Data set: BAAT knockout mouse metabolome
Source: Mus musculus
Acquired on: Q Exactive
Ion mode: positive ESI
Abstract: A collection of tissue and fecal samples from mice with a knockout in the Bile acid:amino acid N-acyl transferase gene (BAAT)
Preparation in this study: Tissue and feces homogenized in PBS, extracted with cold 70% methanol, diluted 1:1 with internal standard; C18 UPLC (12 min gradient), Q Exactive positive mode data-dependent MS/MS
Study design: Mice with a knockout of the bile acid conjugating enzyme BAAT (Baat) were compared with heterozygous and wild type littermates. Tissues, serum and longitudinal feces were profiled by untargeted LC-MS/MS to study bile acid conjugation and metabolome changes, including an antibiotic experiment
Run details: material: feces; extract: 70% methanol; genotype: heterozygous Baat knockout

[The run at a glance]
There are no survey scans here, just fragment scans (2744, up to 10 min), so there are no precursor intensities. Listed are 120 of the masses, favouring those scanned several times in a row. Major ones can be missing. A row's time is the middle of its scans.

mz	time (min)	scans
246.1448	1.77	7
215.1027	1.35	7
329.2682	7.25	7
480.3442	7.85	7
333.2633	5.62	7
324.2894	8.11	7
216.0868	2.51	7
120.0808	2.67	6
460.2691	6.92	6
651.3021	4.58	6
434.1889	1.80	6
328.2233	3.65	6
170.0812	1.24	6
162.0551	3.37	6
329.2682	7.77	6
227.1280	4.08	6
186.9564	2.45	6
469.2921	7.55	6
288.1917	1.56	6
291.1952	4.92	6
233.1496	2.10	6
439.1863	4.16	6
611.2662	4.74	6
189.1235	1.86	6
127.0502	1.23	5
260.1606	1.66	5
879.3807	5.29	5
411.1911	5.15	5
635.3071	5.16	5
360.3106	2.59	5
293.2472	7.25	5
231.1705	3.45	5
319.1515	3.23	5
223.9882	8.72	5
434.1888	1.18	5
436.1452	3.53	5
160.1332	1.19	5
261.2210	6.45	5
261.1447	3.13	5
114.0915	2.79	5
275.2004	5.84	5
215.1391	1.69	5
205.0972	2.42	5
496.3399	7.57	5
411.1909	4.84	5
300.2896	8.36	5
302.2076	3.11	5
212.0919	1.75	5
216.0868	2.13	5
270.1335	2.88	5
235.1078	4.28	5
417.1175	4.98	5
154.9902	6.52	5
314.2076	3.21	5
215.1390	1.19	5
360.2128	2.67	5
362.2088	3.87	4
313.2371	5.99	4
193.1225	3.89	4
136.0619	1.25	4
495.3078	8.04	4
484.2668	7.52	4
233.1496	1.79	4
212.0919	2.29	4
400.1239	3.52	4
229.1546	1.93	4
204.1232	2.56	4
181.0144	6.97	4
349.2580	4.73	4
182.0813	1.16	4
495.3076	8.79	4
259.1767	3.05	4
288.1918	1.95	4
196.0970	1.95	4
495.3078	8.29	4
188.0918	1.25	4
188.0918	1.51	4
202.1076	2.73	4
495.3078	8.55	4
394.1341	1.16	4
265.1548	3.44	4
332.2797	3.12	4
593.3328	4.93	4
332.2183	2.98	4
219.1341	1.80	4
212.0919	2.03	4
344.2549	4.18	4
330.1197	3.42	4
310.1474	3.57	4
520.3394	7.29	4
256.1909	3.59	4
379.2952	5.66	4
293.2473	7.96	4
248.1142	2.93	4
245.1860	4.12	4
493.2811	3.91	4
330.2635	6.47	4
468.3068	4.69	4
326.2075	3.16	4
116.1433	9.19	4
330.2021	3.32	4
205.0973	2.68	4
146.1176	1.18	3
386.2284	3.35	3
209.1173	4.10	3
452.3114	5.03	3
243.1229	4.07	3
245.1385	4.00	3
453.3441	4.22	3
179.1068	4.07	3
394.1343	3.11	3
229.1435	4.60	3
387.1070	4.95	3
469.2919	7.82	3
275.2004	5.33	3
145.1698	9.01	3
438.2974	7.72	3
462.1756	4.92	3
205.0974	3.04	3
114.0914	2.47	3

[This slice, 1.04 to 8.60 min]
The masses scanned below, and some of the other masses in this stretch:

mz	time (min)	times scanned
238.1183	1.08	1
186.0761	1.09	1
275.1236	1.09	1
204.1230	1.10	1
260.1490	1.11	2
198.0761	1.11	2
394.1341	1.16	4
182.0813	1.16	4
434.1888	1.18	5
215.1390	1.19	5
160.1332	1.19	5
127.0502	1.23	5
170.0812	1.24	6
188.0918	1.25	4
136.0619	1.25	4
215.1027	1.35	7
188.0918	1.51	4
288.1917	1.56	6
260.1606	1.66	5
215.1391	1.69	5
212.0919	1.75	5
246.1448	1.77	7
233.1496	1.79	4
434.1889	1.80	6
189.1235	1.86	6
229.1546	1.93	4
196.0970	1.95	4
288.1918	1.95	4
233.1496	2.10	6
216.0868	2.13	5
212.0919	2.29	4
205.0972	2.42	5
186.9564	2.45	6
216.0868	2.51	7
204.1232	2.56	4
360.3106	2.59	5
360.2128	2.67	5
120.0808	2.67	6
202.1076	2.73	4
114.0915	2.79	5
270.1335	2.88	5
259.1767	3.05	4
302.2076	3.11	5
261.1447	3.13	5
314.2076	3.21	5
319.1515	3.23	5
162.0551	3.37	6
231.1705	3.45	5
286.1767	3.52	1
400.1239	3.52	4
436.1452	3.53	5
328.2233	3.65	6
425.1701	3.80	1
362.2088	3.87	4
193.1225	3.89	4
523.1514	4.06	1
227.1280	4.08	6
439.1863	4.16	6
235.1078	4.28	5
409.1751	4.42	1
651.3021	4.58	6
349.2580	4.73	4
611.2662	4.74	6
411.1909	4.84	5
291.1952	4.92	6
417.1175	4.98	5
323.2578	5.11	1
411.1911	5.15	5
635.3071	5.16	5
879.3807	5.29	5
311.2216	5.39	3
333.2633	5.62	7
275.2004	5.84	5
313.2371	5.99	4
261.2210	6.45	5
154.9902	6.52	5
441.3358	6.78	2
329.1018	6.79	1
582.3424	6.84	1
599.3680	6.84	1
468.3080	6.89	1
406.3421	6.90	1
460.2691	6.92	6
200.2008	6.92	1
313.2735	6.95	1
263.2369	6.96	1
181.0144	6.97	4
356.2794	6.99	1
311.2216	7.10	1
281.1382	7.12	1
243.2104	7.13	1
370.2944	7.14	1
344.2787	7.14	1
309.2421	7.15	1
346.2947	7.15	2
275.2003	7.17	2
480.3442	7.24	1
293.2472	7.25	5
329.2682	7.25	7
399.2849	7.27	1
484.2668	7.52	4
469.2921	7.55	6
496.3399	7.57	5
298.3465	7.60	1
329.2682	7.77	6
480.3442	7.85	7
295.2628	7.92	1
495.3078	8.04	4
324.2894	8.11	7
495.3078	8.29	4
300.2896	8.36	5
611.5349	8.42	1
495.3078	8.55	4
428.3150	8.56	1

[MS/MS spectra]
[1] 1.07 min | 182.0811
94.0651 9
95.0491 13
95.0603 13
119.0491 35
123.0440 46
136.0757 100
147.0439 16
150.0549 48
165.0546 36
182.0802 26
Ion formula C9H12NO3+; adduct and structure open. Confidence 1.00. Class: Carboxylic acids and derivatives.
Assigned peaks: 182.0802 precursor | 165.0546 C9H9O3+ loss of NH3 | 150.0549 C8H8NO2+ loss of CH4O | 147.0439 C9H7O2+ loss of H2O + NH3 | 136.0757 C8H10NO+ loss of CH2O2 | 123.0440 C7H7O2+ loss of C2H5NO | 119.0491 C8H7O+ loss of CH5NO2 | 95.0491 C6H7O+ loss of C3H5NO2 | 94.0651 C6H8N+ loss of C3H4O3

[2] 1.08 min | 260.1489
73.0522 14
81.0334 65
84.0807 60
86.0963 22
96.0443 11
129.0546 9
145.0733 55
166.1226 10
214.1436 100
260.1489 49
Ion formula C12H22NO5+; adduct and structure open. Confidence 0.98. Class: Carboxylic acids and derivatives.
Assigned peaks: 260.1489 precursor | 214.1436 C11H20NO3+ loss of CH2O2 | 166.1226 C10H16NO+ loss of C2H6O4 | 129.0546 C6H9O3+ | 96.0443 C5H6NO+ | 86.0963 C5H12N+ | 84.0807 C5H10N+ | 81.0334 C5H5O+

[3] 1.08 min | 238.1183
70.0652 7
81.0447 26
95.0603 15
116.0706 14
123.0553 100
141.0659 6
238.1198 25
Likely formula C11H15N3O3 ([M+H]+, ion C11H16N3O3+). Confidence 0.99. Class: Carboxylic acids and derivatives.
Chance of each structure for C11H15N3O3 [M+H]+: O=C(O)C1CCCN1C(=O)CCc1c[nH]cn1 (in silico): 0.21 | something else: 0.79
Assigned peaks: 238.1198 precursor | 141.0659 C6H9N2O2+ loss of C5H7NO | 123.0553 C6H7N2O+ | 116.0706 C5H10NO2+ | 95.0603 C5H7N2+ | 81.0447 C4H5N2+ | 70.0652 C4H8N+

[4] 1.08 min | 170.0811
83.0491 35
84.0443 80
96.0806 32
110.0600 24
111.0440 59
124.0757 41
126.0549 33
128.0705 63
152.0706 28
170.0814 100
Ion formula C8H12NO3+; adduct and structure open. Possibly formed in the source. Confidence 1.00.
Assigned peaks: 170.0814 precursor | 152.0706 C8H10NO2+ loss of H2O | 128.0705 C6H10NO2+ loss of C2H2O | 126.0549 C6H8NO2+ loss of C2H4O | 124.0757 C7H10NO+ loss of CH2O2 | 111.0440 C6H7O2+ loss of C2H5NO | 110.0600 C6H8NO+ loss of C2H4O2 | 96.0806 C6H10N+ loss of C2H2O3 | 84.0443 C4H6NO+ loss of C4H6O2 | 83.0491 C5H7O+ loss of C3H5NO2

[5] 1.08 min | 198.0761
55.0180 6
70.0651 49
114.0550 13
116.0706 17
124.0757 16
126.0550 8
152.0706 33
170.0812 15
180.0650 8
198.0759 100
Ion formula C9H12NO4+; adduct and structure open. Confidence 0.99.
Assigned peaks: 198.0759 precursor | 180.0650 C9H10NO3+ loss of H2O | 170.0812 C8H12NO3+ loss of CO | 152.0706 C8H10NO2+ loss of CH2O2 | 126.0550 C6H8NO2+ loss of C3H4O2 | 124.0757 C7H10NO+ loss of C2H2O3 | 116.0706 C5H10NO2+ loss of C4H2O2 | 114.0550 C5H8NO2+ loss of C4H4O2 | 70.0651 C4H8N+ | 55.0180 C3H3O+

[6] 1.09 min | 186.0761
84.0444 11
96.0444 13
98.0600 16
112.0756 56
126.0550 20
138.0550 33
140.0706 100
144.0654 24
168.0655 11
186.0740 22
Ion formula C8H12NO4+; adduct and structure open. Confidence 1.00.
Assigned peaks: 186.0740 precursor | 168.0655 C8H10NO3+ loss of H2O | 144.0654 C6H10NO3+ loss of C2H2O | 140.0706 C7H10NO2+ loss of CH2O2 | 138.0550 C7H8NO2+ loss of CH4O2 | 126.0550 C6H8NO2+ loss of C2H4O2 | 112.0756 C6H10NO+ loss of C2H2O3 | 98.0600 C5H8NO+ loss of C3H4O3 | 96.0444 C5H6NO+ loss of C3H6O3 | 84.0444 C4H6NO+

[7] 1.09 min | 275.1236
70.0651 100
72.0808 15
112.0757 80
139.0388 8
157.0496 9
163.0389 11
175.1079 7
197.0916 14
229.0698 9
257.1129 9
Likely formula C11H18N2O6 ([M+H]+, ion C11H19N2O6+). Confidence 0.97. Class: Carboxylic acids and derivatives.
Chance of each structure for C11H18N2O6 [M+H]+: CC(=O)NCCCC(NC(=O)CCC(=O)O)C(=O)O (in silico): 0.11 | CC(=O)NC(CCCNC(=O)CCC(=O)O)C(=O)O (in silico): 0.06 | something else: 0.83
Assigned peaks: 257.1129 C11H17N2O5+ loss of H2O | 229.0698 C10H13O6+ loss of CH6N2 | 197.0916 C9H13N2O3+ loss of C2H6O3 | 175.1079 C7H15N2O3+ | 163.0389 C9H7O3+ | 157.0496 C7H9O4+ | 139.0388 C7H7O3+ | 112.0757 C6H10NO+ | 72.0808 C4H10N+ | 70.0651 C4H8N+

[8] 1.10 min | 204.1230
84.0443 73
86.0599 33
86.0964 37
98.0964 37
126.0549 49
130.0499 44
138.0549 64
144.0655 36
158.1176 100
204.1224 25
Ion formula C9H18NO4+; adduct and structure open. Confidence 1.00. Class: Carboxylic acids and derivatives.
Assigned peaks: 204.1224 precursor | 158.1176 C8H16NO2+ loss of CH2O2 | 144.0655 C6H10NO3+ loss of C3H8O | 138.0549 C7H8NO2+ | 130.0499 C5H8NO3+ loss of C4H10O | 126.0549 C6H8NO2+ | 98.0964 C6H12N+ | 86.0964 C5H12N+ | 86.0599 C4H8NO+ | 84.0443 C4H6NO+

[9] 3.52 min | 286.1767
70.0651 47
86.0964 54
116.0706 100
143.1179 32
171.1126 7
[M+H]+ of C13H23N3O4; a weak lead is Ala-Val-Pro, CC(N)C(=O)NC(C(=O)N1CCCC1C(=O)O)C(C)C or something close to it. Confidence 0.50. Class: Carboxylic acids and derivatives.
Assigned peaks: 171.1126 C8H15N2O2+ | 143.1179 C7H15N2O+ | 116.0706 C5H10NO2+ | 86.0964 C5H12N+ | 70.0651 C4H8N+

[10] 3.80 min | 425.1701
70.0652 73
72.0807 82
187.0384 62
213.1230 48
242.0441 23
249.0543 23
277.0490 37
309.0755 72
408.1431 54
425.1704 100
Likely formula C23H24N2O6 ([M+H]+, ion C23H25N2O6+). Confidence 0.82.
Assigned peaks: 425.1704 precursor | 408.1431 C23H22NO6+ loss of NH3 | 309.0755 C18H13O5+ | 277.0490 C17H9O4+ | 249.0543 C16H9O3+ | 242.0441 C13H8NO4+ | 213.1230 C10H17N2O3+ | 187.0384 C11H7O3+ | 72.0807 C4H10N+ | 70.0652 C4H8N+

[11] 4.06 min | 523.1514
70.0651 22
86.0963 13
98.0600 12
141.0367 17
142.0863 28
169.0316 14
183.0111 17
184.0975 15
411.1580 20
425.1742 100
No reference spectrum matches. Formula: undetermined. Losses from the precursor: H3PO4 to 425.1742. Fragments with one fitting formula: 142.0863 C7H12NO2+, 98.0600 C5H8NO+, 86.0963 C5H12N+, 70.0651 C4H8N+.

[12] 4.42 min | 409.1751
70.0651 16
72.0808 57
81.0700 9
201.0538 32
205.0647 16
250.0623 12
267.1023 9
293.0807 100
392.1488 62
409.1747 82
Best ion formula, uncertain: C23H25N2O5+. Confidence 0.69.
Assigned peaks: 409.1747 precursor | 392.1488 C23H22NO5+ loss of NH3 | 293.0807 C18H13O4+ | 267.1023 C17H15O3+ | 250.0623 C16H10O3+• | 205.0647 C15H9O+ | 201.0538 C12H9O3+ | 81.0700 C6H9+ | 72.0808 C4H10N+ | 70.0651 C4H8N+

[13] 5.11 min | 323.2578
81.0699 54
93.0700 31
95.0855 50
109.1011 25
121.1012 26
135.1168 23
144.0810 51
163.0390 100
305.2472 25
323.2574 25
Ion formula C20H35O3+; adduct and structure open. Confidence 0.99.
Assigned peaks: 323.2574 precursor | 305.2472 C20H33O2+ loss of H2O | 135.1168 C10H15+ | 121.1012 C9H13+ | 109.1011 C8H13+ | 95.0855 C7H11+ | 93.0700 C7H9+ | 81.0699 C6H9+

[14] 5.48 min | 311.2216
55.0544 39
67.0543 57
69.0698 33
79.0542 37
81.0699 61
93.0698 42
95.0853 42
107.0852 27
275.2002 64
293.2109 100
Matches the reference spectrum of FA 18:2;O3: C18H32O5, ion [M+H-H2O]+. Class: fatty acid.
Assigned peaks: 293.2109 C18H29O3+ loss of H2O | 275.2002 C18H27O2+ loss of 2 H2O | 107.0852 C8H11+ | 95.0853 C7H11+ | 93.0698 C7H9+ | 81.0699 C6H9+ | 79.0542 C6H7+ | 69.0698 C5H9+ | 67.0543 C5H7+ | 55.0544 C4H7+

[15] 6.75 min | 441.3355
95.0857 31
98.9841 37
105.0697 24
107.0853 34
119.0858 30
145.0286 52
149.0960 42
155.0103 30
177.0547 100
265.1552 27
Ion formula C29H45O3+; adduct and structure open. Confidence 1.00.
Assigned peaks: 177.0547 C10H9O3+ | 149.0960 C10H13O+ | 145.0286 C9H5O2+ | 119.0858 C9H11+ | 107.0853 C8H11+ | 105.0697 C8H9+ | 95.0857 C7H11+

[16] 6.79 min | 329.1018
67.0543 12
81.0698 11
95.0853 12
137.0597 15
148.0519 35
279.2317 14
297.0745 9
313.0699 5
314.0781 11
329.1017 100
Likely formula C18H16O6 ([M+H]+, ion C18H17O6+). Confidence 0.99. Class: Aurone flavonoids.
Chance of each structure for C18H16O6 [M+H]+: COc1ccc(C=C2Oc3cc(OC)cc(O)c3C2=O)c(OC)c1 (in silico): 0.08 | COc1ccc(-c2coc3cc(OC)cc(O)c3c2=O)c(OC)c1: 0.04 | something else: 0.88
Assigned peaks: 329.1017 precursor | 314.0781 C17H14O6+• | 313.0699 C17H13O6+ loss of CH4 | 297.0745 C17H13O5+ loss of CH4O | 148.0519 C9H8O2+• | 137.0597 C8H9O2+ | 95.0853 C7H11+ | 81.0698 C6H9+ | 67.0543 C5H7+

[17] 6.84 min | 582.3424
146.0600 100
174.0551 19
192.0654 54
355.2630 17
Likely formula C34H47NO7 ([M+H]+, ion C34H48NO7+). Confidence 0.98. Class: Steroids and steroid derivatives.
Chance of each structure for C34H47NO7 [M+H]+: CC(CCC(=O)O)C1CCC2C3C(O)CC4CC(OC(=O)CC5C(=O)Nc6ccccc65)CCC4(C)C3CC(O)C12C (in silico): 0.17 | something else: 0.83
Assigned peaks: 355.2630 C24H35O2+ | 192.0654 C10H10NO3+ | 174.0551 C10H8NO2+ | 146.0600 C9H8NO+

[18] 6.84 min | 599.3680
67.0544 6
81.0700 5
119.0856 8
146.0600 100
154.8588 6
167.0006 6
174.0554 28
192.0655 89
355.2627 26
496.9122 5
Elutes with scan 17, and the two masses fit one molecule, C34H47NO7, as [M+H]+ there and [M+NH4]+ here. So this ion is probably C34H51N2O7+.
Chance of each structure for C34H47NO7 [M+NH4]+: CC(CCC(=O)O)C1CCC2C3C(O)CC4CC(OC(=O)CC5C(=O)Nc6ccccc65)CCC4(C)C3CC(O)C12C (in silico): 0.15 | something else: 0.85
Assigned peaks: 355.2627 C24H35O2+ | 192.0655 C10H10NO3+ | 174.0554 C10H8NO2+ | 146.0600 C9H8NO+ | 119.0856 C9H11+ | 81.0700 C6H9+ | 67.0544 C5H7+

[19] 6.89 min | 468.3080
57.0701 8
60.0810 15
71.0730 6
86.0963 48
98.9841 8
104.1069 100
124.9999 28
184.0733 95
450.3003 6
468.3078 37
Level 3: LPC 14:0 | C22H46NO7P | [M+H]+. Branching and the place of the chain on the backbone are not determined.
Assigned peaks: 468.3078 precursor | 184.0733 C5H15NO4P+ | 124.9999 C2H6O4P+ | 104.1069 C5H14NO+ | 98.9841 H4O4P+ | 86.0963 C5H12N+ | 60.0810 C3H10N+ | 57.0701 C4H9+

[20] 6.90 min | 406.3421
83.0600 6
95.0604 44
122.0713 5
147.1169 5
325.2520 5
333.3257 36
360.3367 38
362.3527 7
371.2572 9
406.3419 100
Likely formula C24H43N3O2 ([M+H]+, ion C24H44N3O2+). Confidence 0.92. Class: Carboxylic acids and derivatives.
Chance of each structure for C24H43N3O2 [M+H]+: CCCCCCCCCCCCCCCCCC1NC(C(=O)O)Cc2[nH]cnc21 (in silico): 0.17 | something else: 0.83
Assigned peaks: 406.3419 precursor | 362.3527 C23H44N3+ loss of CO2 | 360.3367 C23H42N3+ loss of CH2O2 | 333.3257 C22H41N2+ loss of C2H3NO2 | 147.1169 C11H15+ | 122.0713 C6H8N3+ | 95.0604 C5H7N2+ | 83.0600 C4H7N2+

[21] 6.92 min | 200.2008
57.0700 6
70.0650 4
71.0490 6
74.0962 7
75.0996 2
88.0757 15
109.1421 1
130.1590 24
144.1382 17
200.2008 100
Likely formula C12H25NO ([M+H]+, ion C12H26NO+). Confidence 0.99.
Chance of each structure for C12H25NO [M+H]+: N,N-dibutylbutanamide, CCCCN(CCCC)C(=O)CCC: 0.47 | something else: 0.53
Assigned peaks: 200.2008 precursor | 144.1382 C8H18NO+ loss of C4H8 | 130.1590 C8H20N+ loss of C4H6O | 88.0757 C4H10NO+ | 74.0962 C4H12N+ | 71.0490 C4H7O+ | 70.0650 C4H8N+ | 57.0700 C4H9+

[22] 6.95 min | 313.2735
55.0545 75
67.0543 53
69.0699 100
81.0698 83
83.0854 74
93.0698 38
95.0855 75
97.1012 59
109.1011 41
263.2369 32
Ion formula C19H37O3+; adduct and structure open. Confidence 1.00. Class: Fatty Acyls.
Assigned peaks: 263.2369 C18H31O+ | 109.1011 C8H13+ | 97.1012 C7H13+ | 95.0855 C7H11+ | 93.0698 C7H9+ | 83.0854 C6H11+ | 81.0698 C6H9+ | 69.0699 C5H9+ | 67.0543 C5H7+ | 55.0545 C4H7+

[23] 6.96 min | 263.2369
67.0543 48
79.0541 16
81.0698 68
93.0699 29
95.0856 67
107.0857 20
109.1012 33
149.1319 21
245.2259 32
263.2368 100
Ion formula C18H31O+; adduct and structure open. Confidence 1.00. Class: Fatty Acyls.
Assigned peaks: 263.2368 precursor | 245.2259 C18H29+ loss of H2O | 149.1319 C11H17+ | 109.1012 C8H13+ | 107.0857 C8H11+ | 95.0856 C7H11+ | 93.0699 C7H9+ | 81.0698 C6H9+ | 79.0541 C6H7+ | 67.0543 C5H7+

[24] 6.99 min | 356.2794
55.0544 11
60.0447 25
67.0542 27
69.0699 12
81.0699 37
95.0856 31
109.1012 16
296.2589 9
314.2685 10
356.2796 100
Ion formula C20H38NO4+; adduct and structure open. Confidence 1.00.
Assigned peaks: 356.2796 precursor | 314.2685 C18H36NO3+ loss of C2H2O | 296.2589 C18H34NO2+ loss of C2H4O2 | 109.1012 C8H13+ | 95.0856 C7H11+ | 81.0699 C6H9+ | 69.0699 C5H9+ | 67.0542 C5H7+ | 60.0447 C2H6NO+ | 55.0544 C4H7+

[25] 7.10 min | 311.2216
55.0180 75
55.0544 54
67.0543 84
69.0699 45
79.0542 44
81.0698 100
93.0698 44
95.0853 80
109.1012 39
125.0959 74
Ion formula C18H31O4+; adduct and structure open. Confidence 1.00.
Assigned peaks: 125.0959 C8H13O+ | 109.1012 C8H13+ | 95.0853 C7H11+ | 93.0698 C7H9+ | 81.0698 C6H9+ | 79.0542 C6H7+ | 69.0699 C5H9+ | 67.0543 C5H7+ | 55.0544 C4H7+ | 55.0180 C3H3O+

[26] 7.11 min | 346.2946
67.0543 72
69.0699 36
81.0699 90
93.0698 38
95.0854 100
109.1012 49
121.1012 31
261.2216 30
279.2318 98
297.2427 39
Likely formula C19H36O4 ([M+NH4]+, ion C19H40NO4+). Confidence 0.94.
Assigned peaks: 297.2427 C18H33O3+ | 279.2318 C18H31O2+ | 261.2216 C18H29O+ | 121.1012 C9H13+ | 109.1012 C8H13+ | 95.0854 C7H11+ | 93.0698 C7H9+ | 81.0699 C6H9+ | 69.0699 C5H9+ | 67.0543 C5H7+

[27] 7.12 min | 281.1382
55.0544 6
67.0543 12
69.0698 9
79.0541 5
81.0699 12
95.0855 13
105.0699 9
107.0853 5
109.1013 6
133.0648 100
Ion formula C15H21O5+; adduct and structure open. Confidence 0.96.
Assigned peaks: 133.0648 C9H9O+ | 109.1013 C8H13+ | 107.0853 C8H11+ | 105.0699 C8H9+ | 95.0855 C7H11+ | 81.0699 C6H9+ | 79.0541 C6H7+ | 69.0698 C5H9+ | 67.0543 C5H7+ | 55.0544 C4H7+

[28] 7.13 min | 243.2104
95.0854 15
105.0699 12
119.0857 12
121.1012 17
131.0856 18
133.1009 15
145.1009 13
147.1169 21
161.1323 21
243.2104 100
Ion formula C18H27+; adduct and structure open. Confidence 1.00.
Assigned peaks: 243.2104 precursor | 161.1323 C12H17+ loss of C6H10 | 147.1169 C11H15+ loss of C7H12 | 145.1009 C11H13+ loss of C7H14 | 133.1009 C10H13+ | 131.0856 C10H11+ | 121.1012 C9H13+ | 119.0857 C9H11+ | 105.0699 C8H9+ | 95.0854 C7H11+

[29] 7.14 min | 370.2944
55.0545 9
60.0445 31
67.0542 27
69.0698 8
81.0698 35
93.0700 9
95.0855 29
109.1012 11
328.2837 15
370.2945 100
Best ion formula, uncertain: C21H40NO4+. Confidence 0.57.
Assigned peaks: 370.2945 precursor | 328.2837 C19H38NO3+ loss of C2H2O | 109.1012 C8H13+ | 95.0855 C7H11+ | 93.0700 C7H9+ | 81.0698 C6H9+ | 69.0698 C5H9+ | 67.0542 C5H7+ | 60.0445 C2H6NO+ | 55.0545 C4H7+

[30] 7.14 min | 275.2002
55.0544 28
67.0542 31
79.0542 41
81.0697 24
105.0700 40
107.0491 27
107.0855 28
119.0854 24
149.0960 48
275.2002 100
Ion formula C18H27O2+; adduct and structure open. Confidence 1.00. Class: Fatty Acyls.
Assigned peaks: 275.2002 precursor | 149.0960 C10H13O+ | 119.0854 C9H11+ | 107.0855 C8H11+ | 107.0491 C7H7O+ | 105.0700 C8H9+ | 81.0697 C6H9+ | 79.0542 C6H7+ | 67.0542 C5H7+ | 55.0544 C4H7+

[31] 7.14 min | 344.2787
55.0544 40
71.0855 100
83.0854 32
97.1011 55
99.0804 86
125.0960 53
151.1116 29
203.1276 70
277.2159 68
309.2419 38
Ion formula C19H38NO4+; adduct and structure open. Confidence 0.97. Class: Fatty Acyls.
Assigned peaks: 309.2419 C19H33O3+ loss of H2O + NH3 | 277.2159 C18H29O2+ | 203.1276 C10H19O4+ | 151.1116 C10H15O+ | 125.0960 C8H13O+ | 99.0804 C6H11O+ | 97.1011 C7H13+ | 83.0854 C6H11+ | 71.0855 C5H11+ | 55.0544 C4H7+

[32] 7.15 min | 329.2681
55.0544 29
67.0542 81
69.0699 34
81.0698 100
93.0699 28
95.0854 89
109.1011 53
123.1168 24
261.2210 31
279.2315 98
Ion formula C19H37O4+; adduct and structure open. Confidence 1.00.
Assigned peaks: 279.2315 C18H31O2+ | 261.2210 C18H29O+ | 123.1168 C9H15+ | 109.1011 C8H13+ | 95.0854 C7H11+ | 93.0699 C7H9+ | 81.0698 C6H9+ | 69.0699 C5H9+ | 67.0542 C5H7+ | 55.0544 C4H7+

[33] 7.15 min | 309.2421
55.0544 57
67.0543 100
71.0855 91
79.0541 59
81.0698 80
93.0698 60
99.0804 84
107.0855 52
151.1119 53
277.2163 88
Ion formula C19H33O3+; adduct and structure open. Confidence 1.00.
Assigned peaks: 277.2163 C18H29O2+ loss of CH4O | 151.1119 C10H15O+ | 107.0855 C8H11+ | 99.0804 C6H11O+ | 93.0698 C7H9+ | 81.0698 C6H9+ | 79.0541 C6H7+ | 71.0855 C5H11+ | 67.0543 C5H7+ | 55.0544 C4H7+

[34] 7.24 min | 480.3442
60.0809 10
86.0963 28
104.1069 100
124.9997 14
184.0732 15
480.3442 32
Ion formula C24H51NO6P+; adduct and structure open. Confidence 1.00. Class: Glycerophospholipids.
Assigned peaks: 480.3442 precursor | 184.0732 C5H15NO4P+ | 124.9997 C2H6O4P+ | 104.1069 C5H14NO+ | 86.0963 C5H12N+ | 60.0809 C3H10N+

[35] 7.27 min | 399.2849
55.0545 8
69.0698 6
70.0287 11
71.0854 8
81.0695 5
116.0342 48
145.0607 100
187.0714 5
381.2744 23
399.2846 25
Ion formula C21H39N2O5+; adduct and structure open. Confidence 0.92. Class: Carboxylic acids and derivatives.
Assigned peaks: 399.2846 precursor | 381.2744 C21H37N2O4+ loss of H2O | 187.0714 C7H11N2O4+ | 145.0607 C5H9N2O3+ | 116.0342 C4H6NO3+ | 81.0695 C6H9+ | 71.0854 C5H11+ | 70.0287 C3H4NO+ | 69.0698 C5H9+ | 55.0545 C4H7+

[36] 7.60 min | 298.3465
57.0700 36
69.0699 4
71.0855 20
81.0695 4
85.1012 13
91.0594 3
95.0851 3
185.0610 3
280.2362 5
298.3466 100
Ion formula C20H44N+; adduct and structure open. Confidence 1.00. Class: Organonitrogen compounds.
Assigned peaks: 298.3466 precursor | 85.1012 C6H13+ | 71.0855 C5H11+ | 69.0699 C5H9+ | 57.0700 C4H9+

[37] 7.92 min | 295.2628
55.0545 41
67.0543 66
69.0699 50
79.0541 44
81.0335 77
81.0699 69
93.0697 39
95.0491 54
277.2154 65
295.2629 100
Likely formula C19H34O2 ([M+H]+, ion C19H35O2+). Confidence 0.75.
Assigned peaks: 295.2629 precursor | 95.0491 C6H7O+ | 93.0697 C7H9+ | 81.0699 C6H9+ | 81.0335 C5H5O+ | 79.0541 C6H7+ | 69.0699 C5H9+ | 67.0543 C5H7+ | 55.0545 C4H7+

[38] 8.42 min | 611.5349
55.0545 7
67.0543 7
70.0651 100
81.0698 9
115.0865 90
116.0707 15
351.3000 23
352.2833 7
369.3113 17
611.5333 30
Likely formula C36H70N2O5 ([M+H]+, ion C36H71N2O5+). Confidence 0.96. Class: Carboxylic acids and derivatives.
Chance of each structure for C36H70N2O5 [M+H]+: CCCCCCCCCCCCCC(CC(=O)NC(CCCN)C(=O)O)OC(=O)CCCCCCCCCCCC(C)C (in silico): 0.08 | CC(C)CCCCCCCCCCCC(=O)OC(CCCCCCCCCCC(C)C)CC(=O)NC(CCCN)C(=O)O (in silico): 0.03 | something else: 0.89
Assigned peaks: 611.5333 precursor | 369.3113 C21H41N2O3+ | 352.2833 C21H38NO3+ | 351.3000 C21H39N2O2+ | 116.0707 C5H10NO2+ | 115.0865 C5H11N2O+ | 81.0698 C6H9+ | 70.0651 C4H8N+ | 67.0543 C5H7+ | 55.0545 C4H7+

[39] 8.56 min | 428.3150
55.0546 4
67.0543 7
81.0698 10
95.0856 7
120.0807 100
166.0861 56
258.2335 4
C27H41NO3, seen as [M+H]+: FA 18:2 amide of phenylalanine. Class: N-acyl amide.
Assigned peaks: 166.0861 C9H12NO2+ | 120.0807 C8H10N+ | 95.0856 C7H11+ | 81.0698 C6H9+ | 67.0543 C5H7+

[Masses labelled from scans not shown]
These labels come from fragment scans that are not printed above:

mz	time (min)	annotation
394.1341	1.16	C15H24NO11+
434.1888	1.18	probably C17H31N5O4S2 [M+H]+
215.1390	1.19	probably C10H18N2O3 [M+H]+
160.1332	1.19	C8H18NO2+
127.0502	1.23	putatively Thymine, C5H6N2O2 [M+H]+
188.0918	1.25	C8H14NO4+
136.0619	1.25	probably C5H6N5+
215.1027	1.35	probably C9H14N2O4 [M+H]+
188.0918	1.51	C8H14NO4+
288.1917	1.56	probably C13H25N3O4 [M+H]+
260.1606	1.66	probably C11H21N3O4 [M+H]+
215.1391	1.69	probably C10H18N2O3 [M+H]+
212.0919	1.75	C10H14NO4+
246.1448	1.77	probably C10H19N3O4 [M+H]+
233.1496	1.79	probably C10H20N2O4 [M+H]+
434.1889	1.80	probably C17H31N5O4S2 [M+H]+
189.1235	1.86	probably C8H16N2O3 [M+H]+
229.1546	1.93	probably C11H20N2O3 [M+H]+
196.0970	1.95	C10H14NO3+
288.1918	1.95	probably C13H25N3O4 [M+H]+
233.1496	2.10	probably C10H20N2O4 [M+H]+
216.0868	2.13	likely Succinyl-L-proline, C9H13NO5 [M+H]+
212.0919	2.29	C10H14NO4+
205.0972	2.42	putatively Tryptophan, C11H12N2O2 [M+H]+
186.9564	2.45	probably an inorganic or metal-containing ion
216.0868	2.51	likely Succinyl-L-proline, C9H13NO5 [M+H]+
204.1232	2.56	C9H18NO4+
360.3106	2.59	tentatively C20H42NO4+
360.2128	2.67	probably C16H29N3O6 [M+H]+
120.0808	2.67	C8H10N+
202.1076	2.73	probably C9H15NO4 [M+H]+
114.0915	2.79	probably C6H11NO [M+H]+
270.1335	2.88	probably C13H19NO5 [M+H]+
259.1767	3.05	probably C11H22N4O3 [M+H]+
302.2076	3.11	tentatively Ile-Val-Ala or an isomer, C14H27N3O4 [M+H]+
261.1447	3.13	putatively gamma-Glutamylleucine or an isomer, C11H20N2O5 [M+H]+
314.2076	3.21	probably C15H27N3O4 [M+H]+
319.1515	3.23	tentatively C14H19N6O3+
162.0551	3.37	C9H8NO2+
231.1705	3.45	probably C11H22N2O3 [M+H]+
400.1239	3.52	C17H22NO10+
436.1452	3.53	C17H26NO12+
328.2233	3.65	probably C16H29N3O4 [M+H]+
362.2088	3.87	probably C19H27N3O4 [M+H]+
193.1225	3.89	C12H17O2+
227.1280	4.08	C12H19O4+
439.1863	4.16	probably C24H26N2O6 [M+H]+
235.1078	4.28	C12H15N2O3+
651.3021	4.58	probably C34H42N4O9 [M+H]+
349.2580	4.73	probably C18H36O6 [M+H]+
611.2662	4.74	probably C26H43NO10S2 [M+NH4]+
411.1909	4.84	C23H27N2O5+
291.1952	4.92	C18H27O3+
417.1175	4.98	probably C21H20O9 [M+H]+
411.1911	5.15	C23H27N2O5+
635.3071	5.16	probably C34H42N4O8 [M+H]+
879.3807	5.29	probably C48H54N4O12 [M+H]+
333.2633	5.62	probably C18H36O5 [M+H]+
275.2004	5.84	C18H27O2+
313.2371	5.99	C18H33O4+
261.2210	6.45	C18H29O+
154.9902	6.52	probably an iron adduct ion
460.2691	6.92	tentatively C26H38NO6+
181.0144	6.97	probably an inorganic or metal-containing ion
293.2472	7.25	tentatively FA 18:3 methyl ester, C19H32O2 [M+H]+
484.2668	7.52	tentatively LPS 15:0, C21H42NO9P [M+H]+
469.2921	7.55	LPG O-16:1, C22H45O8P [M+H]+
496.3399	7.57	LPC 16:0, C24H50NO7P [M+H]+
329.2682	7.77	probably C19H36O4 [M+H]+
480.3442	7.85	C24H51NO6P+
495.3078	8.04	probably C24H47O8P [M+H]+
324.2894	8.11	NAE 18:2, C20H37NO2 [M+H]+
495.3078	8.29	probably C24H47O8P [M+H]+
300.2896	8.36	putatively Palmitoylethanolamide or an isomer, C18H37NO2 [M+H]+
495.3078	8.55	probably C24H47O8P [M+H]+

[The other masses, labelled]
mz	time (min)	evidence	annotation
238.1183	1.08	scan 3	probably C11H15N3O3 [M+H]+
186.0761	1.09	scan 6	C8H12NO4+
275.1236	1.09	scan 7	probably C11H18N2O6 [M+H]+
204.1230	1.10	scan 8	C9H18NO4+
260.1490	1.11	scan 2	C12H22NO5+
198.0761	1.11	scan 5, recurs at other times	C9H12NO4+ (perhaps background, or a peak's tail)
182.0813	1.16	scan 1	C9H12NO3+
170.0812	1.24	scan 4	C8H12NO3+
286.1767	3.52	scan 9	tentatively Ala-Val-Pro or an isomer, C13H23N3O4 [M+H]+
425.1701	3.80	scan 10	probably C23H24N2O6 [M+H]+
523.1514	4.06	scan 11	not assigned
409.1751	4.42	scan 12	tentatively C23H25N2O5+
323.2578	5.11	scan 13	C20H35O3+
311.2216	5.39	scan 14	putatively FA 18:2;O3, C18H32O5 [M+H-H2O]+
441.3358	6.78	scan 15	C29H45O3+
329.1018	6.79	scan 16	probably C18H16O6 [M+H]+
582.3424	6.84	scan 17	probably C34H47NO7 [M+H]+
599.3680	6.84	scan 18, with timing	probably [M+NH4]+ of the molecule that gives 582.3424 (C34H47NO7)
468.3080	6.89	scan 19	LPC 14:0, C22H46NO7P [M+H]+
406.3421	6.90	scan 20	probably C24H43N3O2 [M+H]+
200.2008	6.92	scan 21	probably C12H25NO [M+H]+
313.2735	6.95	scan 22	C19H37O3+
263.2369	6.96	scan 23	C18H31O+
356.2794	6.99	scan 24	C20H38NO4+
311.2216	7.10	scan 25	C18H31O4+
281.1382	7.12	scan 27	C15H21O5+
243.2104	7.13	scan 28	C18H27+
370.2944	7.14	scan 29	tentatively C21H40NO4+
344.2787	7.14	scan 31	C19H38NO4+
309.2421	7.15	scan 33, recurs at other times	C19H33O3+ (perhaps background, or a peak's tail)
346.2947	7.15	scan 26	probably C19H36O4 [M+NH4]+
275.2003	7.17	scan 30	C18H27O2+
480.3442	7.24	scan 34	C24H51NO6P+
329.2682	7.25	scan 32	C19H37O4+
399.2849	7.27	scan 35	C21H39N2O5+
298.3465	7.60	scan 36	C20H44N+
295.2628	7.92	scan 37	probably C19H34O2 [M+H]+
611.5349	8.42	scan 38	probably C36H70N2O5 [M+H]+
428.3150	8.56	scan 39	putatively FA 18:2 amide of phenylalanine, C27H41NO3 [M+H]+

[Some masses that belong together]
- At 6.84 min, 2 masses probably come from one molecule, C34H47NO7: 582.3424 [M+H]+ and 599.3680 [M+NH4]+.